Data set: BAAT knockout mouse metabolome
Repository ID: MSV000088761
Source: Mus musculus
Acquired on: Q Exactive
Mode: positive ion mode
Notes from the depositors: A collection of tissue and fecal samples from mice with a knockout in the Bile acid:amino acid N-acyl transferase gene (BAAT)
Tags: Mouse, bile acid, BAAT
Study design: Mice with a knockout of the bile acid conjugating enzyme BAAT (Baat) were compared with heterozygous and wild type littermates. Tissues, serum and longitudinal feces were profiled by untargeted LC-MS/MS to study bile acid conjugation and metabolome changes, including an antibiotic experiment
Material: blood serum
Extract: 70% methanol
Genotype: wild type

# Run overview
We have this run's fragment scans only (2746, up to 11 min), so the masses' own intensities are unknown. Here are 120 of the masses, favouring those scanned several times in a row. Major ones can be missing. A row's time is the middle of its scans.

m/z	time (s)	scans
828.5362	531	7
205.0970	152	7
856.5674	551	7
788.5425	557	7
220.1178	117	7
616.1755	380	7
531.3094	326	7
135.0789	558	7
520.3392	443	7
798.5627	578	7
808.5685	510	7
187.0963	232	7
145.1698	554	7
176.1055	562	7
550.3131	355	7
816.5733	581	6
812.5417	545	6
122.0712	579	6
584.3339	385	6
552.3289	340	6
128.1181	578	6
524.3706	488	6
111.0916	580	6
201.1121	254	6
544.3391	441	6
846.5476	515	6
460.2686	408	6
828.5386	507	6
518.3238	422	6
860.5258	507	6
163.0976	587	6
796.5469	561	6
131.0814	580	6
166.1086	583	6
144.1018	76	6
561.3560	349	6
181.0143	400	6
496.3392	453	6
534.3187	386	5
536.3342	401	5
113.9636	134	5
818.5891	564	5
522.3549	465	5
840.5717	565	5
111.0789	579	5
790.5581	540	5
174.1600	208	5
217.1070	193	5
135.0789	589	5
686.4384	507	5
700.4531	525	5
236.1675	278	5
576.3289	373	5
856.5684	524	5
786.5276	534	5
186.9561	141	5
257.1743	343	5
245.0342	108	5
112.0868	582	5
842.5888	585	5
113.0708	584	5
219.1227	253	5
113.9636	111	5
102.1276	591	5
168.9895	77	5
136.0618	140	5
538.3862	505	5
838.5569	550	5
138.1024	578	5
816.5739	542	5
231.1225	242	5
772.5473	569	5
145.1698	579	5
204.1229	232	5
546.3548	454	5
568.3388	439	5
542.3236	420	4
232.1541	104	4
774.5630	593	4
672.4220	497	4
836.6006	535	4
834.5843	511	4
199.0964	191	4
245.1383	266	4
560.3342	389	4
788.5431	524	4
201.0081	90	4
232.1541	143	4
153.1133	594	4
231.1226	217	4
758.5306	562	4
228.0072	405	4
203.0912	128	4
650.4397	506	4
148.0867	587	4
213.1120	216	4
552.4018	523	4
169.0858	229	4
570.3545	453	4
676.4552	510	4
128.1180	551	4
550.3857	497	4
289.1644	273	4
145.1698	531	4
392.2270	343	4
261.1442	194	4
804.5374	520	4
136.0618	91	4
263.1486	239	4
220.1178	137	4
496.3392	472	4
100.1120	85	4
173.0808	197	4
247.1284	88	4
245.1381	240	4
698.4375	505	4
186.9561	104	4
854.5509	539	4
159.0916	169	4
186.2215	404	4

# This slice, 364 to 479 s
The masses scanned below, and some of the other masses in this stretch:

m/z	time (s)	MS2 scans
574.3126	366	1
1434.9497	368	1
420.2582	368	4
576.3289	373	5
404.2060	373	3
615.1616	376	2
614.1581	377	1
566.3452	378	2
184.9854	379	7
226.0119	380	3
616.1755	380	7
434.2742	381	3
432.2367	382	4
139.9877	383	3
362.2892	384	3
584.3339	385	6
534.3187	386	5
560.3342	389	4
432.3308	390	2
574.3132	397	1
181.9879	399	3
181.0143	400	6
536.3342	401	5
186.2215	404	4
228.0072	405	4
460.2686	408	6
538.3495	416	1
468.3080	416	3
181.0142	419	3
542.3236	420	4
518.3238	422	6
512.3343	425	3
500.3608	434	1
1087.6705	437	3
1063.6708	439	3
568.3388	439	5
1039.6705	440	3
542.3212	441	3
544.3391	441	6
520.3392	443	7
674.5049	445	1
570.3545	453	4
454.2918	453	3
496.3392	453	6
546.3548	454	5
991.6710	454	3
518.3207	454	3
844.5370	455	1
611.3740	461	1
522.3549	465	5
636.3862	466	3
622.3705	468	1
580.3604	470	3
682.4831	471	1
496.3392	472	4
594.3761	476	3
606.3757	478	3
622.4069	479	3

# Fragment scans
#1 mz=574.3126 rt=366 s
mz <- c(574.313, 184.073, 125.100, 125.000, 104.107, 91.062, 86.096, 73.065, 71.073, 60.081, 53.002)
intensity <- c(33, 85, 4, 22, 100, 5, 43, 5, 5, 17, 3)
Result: Composition C28H49NO9P+; not identified further.
Peak formulas, by exact mass: m/z 574.313 C28H49NO9P+ (precursor); m/z 184.073 C5H15NO4P+; m/z 125.000 C2H6O4P+; m/z 104.107 C5H14NO+; m/z 86.096 C5H12N+; m/z 73.065 C4H9O+; m/z 60.081 C3H10N+

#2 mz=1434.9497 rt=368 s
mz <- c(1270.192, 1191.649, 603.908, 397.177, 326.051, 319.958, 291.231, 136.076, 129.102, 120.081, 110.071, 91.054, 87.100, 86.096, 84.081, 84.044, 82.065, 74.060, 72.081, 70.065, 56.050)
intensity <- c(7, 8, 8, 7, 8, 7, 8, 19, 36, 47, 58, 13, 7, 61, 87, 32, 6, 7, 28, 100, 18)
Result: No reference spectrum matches. No formula scored well. Fragments with one fitting formula: 136.076 C8H10NO+, 129.102 C6H13N2O+, 120.081 C8H10N+, 110.071 C5H8N3+, 91.054 C7H7+, 86.096 C5H12N+, 84.081 C5H10N+, 84.044 C4H6NO+, 82.065 C5H8N+, 74.060 C3H8NO+, 72.081 C4H10N+, 70.065 C4H8N+, 56.050 C3H6N+. Commonly read as 136.076 (tyrosine immonium), 120.081 (phenylalanine immonium), 110.071 (histidine immonium), though other structures fit.

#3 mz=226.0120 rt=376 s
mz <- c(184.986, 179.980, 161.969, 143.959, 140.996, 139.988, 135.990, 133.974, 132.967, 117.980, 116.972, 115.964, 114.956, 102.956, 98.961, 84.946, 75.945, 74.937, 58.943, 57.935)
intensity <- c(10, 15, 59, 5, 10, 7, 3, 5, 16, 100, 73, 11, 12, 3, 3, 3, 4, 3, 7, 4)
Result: Likely inorganic or metal-containing ion.

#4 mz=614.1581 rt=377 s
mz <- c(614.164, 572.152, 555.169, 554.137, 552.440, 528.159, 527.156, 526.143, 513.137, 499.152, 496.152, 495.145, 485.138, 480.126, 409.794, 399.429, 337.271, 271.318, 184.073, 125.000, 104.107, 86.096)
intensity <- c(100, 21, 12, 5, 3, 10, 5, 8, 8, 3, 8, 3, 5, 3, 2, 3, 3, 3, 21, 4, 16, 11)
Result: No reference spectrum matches. Ranked ion formulas (unconfirmed): C26H29N3NaO13+, score 0.16. Precursor loses C2H4O2 to 554.137, C3H2O3 to 528.159. Fragments with one fitting formula: 104.107 C5H14NO+, 86.096 C5H12N+. Commonly read as 104.107 (choline), though other structures fit.

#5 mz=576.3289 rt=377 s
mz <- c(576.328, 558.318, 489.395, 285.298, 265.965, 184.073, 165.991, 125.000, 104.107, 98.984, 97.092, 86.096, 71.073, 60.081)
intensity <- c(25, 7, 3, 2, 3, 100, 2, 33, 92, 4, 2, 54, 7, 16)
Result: Ion C28H51NO9P+, likely [M+H]+ of C28H50NO9P; structure open. Class: Glycerophospholipids.
Peak formulas, by exact mass: m/z 576.328 C28H51NO9P+ (precursor); m/z 558.318 C28H49NO8P+; m/z 184.073 C5H15NO4P+; m/z 125.000 C2H6O4P+; m/z 104.107 C5H14NO+; m/z 98.984 H4O4P+; m/z 86.096 C5H12N+; m/z 60.081 C3H10N+

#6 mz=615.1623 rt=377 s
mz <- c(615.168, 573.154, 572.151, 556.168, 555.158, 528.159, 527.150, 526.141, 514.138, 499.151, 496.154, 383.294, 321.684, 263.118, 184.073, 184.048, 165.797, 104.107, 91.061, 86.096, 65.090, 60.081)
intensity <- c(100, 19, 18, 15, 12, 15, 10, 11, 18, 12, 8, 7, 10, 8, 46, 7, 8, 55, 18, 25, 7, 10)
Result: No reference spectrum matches. No formula scored well. Fragments with one fitting formula: 104.107 C5H14NO+, 86.096 C5H12N+, 60.081 C3H10N+. Commonly read as 104.107 (choline), though other structures fit.

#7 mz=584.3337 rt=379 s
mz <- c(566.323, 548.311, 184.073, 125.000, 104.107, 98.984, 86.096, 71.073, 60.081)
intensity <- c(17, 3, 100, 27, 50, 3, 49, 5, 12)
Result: A weak lead: LPC 22:6;O, C30H50NO8P, [M+H]+.
Peak formulas, by exact mass: m/z 566.323 C30H49NO7P+; m/z 184.073 C5H15NO4P+; m/z 125.000 C2H6O4P+; m/z 104.107 C5H14NO+; m/z 86.096 C5H12N+; m/z 60.081 C3H10N+

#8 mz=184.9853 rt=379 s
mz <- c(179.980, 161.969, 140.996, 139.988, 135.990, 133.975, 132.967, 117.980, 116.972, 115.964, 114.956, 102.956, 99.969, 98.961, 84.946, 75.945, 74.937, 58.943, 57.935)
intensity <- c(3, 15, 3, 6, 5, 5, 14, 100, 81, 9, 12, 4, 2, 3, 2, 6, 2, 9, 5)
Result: Likely inorganic or metal-containing ion.

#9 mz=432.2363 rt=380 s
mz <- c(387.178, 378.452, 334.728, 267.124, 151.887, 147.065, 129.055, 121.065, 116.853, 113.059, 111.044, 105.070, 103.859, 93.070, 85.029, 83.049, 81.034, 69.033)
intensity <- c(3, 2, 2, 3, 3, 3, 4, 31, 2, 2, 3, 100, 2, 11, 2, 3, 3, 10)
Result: Ion formula probably C24H34NO6+.
Peak formulas, by exact mass: m/z 121.065 C8H9O+; m/z 105.070 C8H9+; m/z 93.070 C7H9+; m/z 69.033 C4H5O+

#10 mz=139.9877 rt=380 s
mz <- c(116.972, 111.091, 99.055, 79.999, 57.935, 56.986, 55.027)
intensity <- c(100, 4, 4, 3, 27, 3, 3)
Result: Likely inorganic or metal-containing ion. A better scan would help confirm this.

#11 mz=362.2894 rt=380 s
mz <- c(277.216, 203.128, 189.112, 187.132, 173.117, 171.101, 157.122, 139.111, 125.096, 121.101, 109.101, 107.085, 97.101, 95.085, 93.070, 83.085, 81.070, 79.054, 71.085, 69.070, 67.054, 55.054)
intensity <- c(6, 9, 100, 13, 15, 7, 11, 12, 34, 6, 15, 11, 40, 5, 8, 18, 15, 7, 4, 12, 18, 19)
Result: Ion C19H40NO5+, likely [M+NH4]+ of C19H36O5; structure open.
Peak formulas, by exact mass: m/z 277.216 C18H29O2+; m/z 203.128 C10H19O4+; m/z 189.112 C9H17O4+; m/z 187.132 C10H19O3+; m/z 173.117 C9H17O3+; m/z 171.101 C9H15O3+; m/z 157.122 C9H17O2+; m/z 139.111 C9H15O+; m/z 125.096 C8H13O+; m/z 121.101 C9H13+; m/z 109.101 C8H13+; m/z 107.085 C8H11+; m/z 97.101 C7H13+; m/z 95.085 C7H11+; m/z 93.070 C7H9+; m/z 83.085 C6H11+; m/z 81.070 C6H9+; m/z 79.054 C6H7+; m/z 71.085 C5H11+; m/z 69.070 C5H9+; m/z 67.054 C5H7+; m/z 55.054 C4H7+
Structure candidates for C19H36O5 [M+NH4]+, most likely first: 9-(10-hydroxydecoxy)-9-oxononanoic acid, O=C(O)CCCCCCCC(=O)OCCCCCCCCCCO (44%); 10-(9-hydroxynonoxy)-10-oxodecanoic acid, O=C(O)CCCCCCCCC(=O)OCCCCCCCCCO (9%); O=C(O)CCCCCCCCCOC(=O)CCCCCCCCO (in silico) (3%); something else (44%)

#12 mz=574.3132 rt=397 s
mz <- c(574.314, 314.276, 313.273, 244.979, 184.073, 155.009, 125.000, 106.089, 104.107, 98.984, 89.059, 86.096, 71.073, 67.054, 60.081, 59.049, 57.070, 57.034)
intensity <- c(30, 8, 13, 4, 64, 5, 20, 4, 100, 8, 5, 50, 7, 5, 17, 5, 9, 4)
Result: Ion C28H49NO9P+, likely [M+H]+ of C28H48NO9P; structure open.
Peak formulas, by exact mass: m/z 574.314 C28H49NO9P+ (precursor); m/z 313.273 C19H37O3+; m/z 184.073 C5H15NO4P+; m/z 155.009 C3H8O5P+; m/z 125.000 C2H6O4P+; m/z 104.107 C5H14NO+; m/z 98.984 H4O4P+; m/z 89.059 C4H9O2+; m/z 86.096 C5H12N+; m/z 67.054 C5H7+; m/z 60.081 C3H10N+; m/z 59.049 C3H7O+; m/z 57.070 C4H9+; m/z 57.034 C3H5O+

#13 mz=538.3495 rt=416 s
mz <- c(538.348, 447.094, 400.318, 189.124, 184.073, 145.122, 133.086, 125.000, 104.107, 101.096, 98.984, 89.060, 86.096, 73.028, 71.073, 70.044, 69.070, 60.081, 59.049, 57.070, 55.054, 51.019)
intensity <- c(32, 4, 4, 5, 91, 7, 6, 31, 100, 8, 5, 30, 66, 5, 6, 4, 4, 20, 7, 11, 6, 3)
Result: Likely the lipid LPC 18:1;O (C26H52NO8P, [M+H]+).
Peak formulas, by exact mass: m/z 538.348 C26H53NO8P+ (precursor); m/z 184.073 C5H15NO4P+; m/z 145.122 C8H17O2+; m/z 133.086 C6H13O3+; m/z 125.000 C2H6O4P+; m/z 104.107 C5H14NO+; m/z 101.096 C6H13O+; m/z 98.984 H4O4P+; m/z 89.060 C4H9O2+; m/z 86.096 C5H12N+; m/z 73.028 C3H5O2+; m/z 60.081 C3H10N+; m/z 59.049 C3H7O+; m/z 57.070 C4H9+; m/z 55.054 C4H7+

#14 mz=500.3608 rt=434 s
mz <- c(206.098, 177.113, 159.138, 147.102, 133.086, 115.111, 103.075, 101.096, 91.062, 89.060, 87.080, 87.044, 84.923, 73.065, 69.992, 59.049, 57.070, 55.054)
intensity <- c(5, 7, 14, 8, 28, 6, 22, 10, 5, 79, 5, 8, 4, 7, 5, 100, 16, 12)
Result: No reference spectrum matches. No formula scored well. Fragments with one fitting formula: 159.138 C9H19O2+, 147.102 C7H15O3+, 133.086 C6H13O3+, 115.111 C7H15O+, 103.075 C5H11O2+, 101.096 C6H13O+, 89.060 C4H9O2+, 87.080 C5H11O+, 87.044 C4H7O2+, 73.065 C4H9O+, 59.049 C3H7O+, 57.070 C4H9+, 55.054 C4H7+. Commonly read as 133.086 (polyethylene glycol unit), 89.060 (polyethylene glycol unit), though other structures fit.

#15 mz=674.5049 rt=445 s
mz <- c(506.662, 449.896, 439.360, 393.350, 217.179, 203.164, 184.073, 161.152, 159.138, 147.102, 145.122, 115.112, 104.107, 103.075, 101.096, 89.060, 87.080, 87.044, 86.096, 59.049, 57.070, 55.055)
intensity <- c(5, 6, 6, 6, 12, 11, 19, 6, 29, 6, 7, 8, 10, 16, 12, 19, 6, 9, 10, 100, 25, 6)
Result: Ion C33H72NO12+, likely [M+NH4]+ of C33H68O12; structure open. Class: Organooxygen compounds.
Peak formulas, by exact mass: m/z 217.179 C12H25O3+; m/z 203.164 C11H23O3+; m/z 159.138 C9H19O2+; m/z 147.102 C7H15O3+; m/z 145.122 C8H17O2+; m/z 115.112 C7H15O+; m/z 103.075 C5H11O2+; m/z 101.096 C6H13O+; m/z 89.060 C4H9O2+; m/z 87.080 C5H11O+; m/z 87.044 C4H7O2+; m/z 59.049 C3H7O+; m/z 57.070 C4H9+; m/z 55.055 C4H7+

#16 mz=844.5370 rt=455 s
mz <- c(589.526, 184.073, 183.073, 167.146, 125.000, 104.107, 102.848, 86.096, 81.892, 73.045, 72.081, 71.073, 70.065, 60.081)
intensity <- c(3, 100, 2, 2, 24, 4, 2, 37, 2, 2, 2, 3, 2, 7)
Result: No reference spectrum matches. No formula scored well. Fragments with one fitting formula: 86.096 C5H12N+, 60.081 C3H10N+.

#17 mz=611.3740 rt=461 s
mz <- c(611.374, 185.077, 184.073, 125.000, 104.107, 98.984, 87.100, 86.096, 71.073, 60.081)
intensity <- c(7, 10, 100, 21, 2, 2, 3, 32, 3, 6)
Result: Ion formula probably C29H57NO10P+. What was isolated is the M+1 isotope of that ion.

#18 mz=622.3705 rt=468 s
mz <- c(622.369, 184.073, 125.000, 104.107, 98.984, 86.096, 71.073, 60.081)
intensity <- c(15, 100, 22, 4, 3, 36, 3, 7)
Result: Composition C30H57NO10P+; not identified further. Class: Glycerophospholipids.
Peak formulas, by exact mass: m/z 622.369 C30H57NO10P+ (precursor); m/z 184.073 C5H15NO4P+; m/z 125.000 C2H6O4P+; m/z 104.107 C5H14NO+; m/z 86.096 C5H12N+; m/z 60.081 C3H10N+

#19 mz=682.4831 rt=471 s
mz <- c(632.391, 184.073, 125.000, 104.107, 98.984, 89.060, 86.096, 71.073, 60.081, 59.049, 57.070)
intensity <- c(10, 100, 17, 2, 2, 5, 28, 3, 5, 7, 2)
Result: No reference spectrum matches. No formula scored well. Fragments with one fitting formula: 89.060 C4H9O2+, 86.096 C5H12N+, 60.081 C3H10N+, 59.049 C3H7O+.

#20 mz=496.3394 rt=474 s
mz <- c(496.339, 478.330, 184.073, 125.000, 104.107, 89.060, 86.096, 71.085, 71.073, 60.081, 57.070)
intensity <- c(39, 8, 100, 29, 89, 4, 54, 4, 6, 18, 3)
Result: Level 3: LPC 16:0 | C24H50NO7P | [M+H]+.
Peak formulas, by exact mass: m/z 496.339 C24H51NO7P+ (precursor); m/z 478.330 C24H49NO6P+; m/z 184.073 C5H15NO4P+; m/z 125.000 C2H6O4P+; m/z 104.107 C5H14NO+; m/z 86.096 C5H12N+; m/z 60.081 C3H10N+

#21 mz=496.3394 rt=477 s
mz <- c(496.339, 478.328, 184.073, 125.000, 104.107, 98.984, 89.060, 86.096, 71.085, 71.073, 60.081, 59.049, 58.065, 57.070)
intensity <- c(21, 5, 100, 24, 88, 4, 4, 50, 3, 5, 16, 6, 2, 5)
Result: Lipid: LPC 16:0 (C24H50NO7P, [M+H]+).
Peak formulas, by exact mass: m/z 496.339 C24H51NO7P+ (precursor); m/z 478.328 C24H49NO6P+; m/z 184.073 C5H15NO4P+; m/z 125.000 C2H6O4P+; m/z 104.107 C5H14NO+; m/z 98.984 H4O4P+; m/z 86.096 C5H12N+; m/z 60.081 C3H10N+; m/z 59.049 C3H7O+; m/z 57.070 C4H9+

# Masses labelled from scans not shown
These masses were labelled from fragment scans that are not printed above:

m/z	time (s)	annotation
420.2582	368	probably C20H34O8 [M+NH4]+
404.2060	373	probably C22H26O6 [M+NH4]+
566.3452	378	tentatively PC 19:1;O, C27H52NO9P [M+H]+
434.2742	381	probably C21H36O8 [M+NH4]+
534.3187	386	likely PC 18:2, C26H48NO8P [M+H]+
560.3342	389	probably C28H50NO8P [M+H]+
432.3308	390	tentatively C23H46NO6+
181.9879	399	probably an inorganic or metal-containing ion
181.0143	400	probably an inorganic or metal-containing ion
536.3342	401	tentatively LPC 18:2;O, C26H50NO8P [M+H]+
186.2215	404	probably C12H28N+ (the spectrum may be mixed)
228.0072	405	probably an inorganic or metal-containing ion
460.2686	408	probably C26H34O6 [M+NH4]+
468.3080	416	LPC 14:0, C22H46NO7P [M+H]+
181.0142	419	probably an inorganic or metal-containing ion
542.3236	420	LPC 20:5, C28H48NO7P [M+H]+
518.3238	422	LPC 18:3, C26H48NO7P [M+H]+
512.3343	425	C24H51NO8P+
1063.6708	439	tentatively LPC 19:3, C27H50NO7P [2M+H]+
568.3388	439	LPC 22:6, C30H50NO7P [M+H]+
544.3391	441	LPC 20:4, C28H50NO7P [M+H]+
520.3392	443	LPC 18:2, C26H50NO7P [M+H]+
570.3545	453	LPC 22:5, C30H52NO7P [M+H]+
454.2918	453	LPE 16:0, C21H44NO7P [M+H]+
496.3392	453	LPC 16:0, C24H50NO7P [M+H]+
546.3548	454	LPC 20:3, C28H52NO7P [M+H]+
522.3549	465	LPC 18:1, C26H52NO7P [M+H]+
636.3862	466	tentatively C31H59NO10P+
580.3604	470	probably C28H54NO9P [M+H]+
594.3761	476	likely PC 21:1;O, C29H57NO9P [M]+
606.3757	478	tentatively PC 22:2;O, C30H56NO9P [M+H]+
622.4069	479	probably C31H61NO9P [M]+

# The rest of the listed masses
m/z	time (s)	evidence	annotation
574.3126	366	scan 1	C28H49NO9P+
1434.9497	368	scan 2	not assigned
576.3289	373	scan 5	probably C28H50NO9P [M+H]+
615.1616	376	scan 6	not assigned
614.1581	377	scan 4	not assigned
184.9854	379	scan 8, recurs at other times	probably an inorganic or metal-containing ion (perhaps background, or a peak's tail)
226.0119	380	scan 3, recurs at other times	probably an inorganic or metal-containing ion (perhaps background, or a peak's tail)
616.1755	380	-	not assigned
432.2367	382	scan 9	tentatively C24H34NO6+
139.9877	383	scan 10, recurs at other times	probably an inorganic or metal-containing ion (perhaps background, or a peak's tail)
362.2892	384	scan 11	probably C19H36O5 [M+NH4]+
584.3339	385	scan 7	tentatively LPC 22:6;O, C30H50NO8P [M+H]+
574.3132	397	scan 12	probably C28H48NO9P [M+H]+
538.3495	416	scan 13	likely LPC 18:1;O, C26H52NO8P [M+H]+
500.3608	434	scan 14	not assigned
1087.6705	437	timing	probably [2M+H]+ of the molecule that gives 544.3391 (LPC 20:4)
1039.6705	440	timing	probably [2M+H]+ of the molecule that gives 520.3392 (LPC 18:2)
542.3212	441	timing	probably [M+Na]+ of the molecule that gives 520.3392 (LPC 18:2)
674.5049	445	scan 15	probably C33H68O12 [M+NH4]+
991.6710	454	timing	probably [2M+H]+ of the molecule that gives 496.3392 (LPC 16:0)
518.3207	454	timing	probably [M+Na]+ of the molecule that gives 496.3392 (LPC 16:0)
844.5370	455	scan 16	not assigned
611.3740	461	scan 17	perhaps an isotope peak of C29H57NO10P+
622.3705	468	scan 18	C30H57NO10P+
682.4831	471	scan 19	not assigned
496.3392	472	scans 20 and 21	LPC 16:0, C24H50NO7P [M+H]+

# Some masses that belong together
- At 441 s, 2 masses probably come from one molecule, LPC 20:4 (C28H50NO7P): 544.3391 [M+H]+ and 1087.6705 [2M+H]+.
- At 443 s, 3 masses probably come from one molecule, LPC 18:2 (C26H50NO7P): 520.3392 [M+H]+, 542.3212 [M+Na]+ and 1039.6705 [2M+H]+.
- At 453 s, 3 masses probably come from one molecule, LPC 16:0 (C24H50NO7P): 496.3392 [M+H]+, 518.3207 [M+Na]+ and 991.6710 [2M+H]+.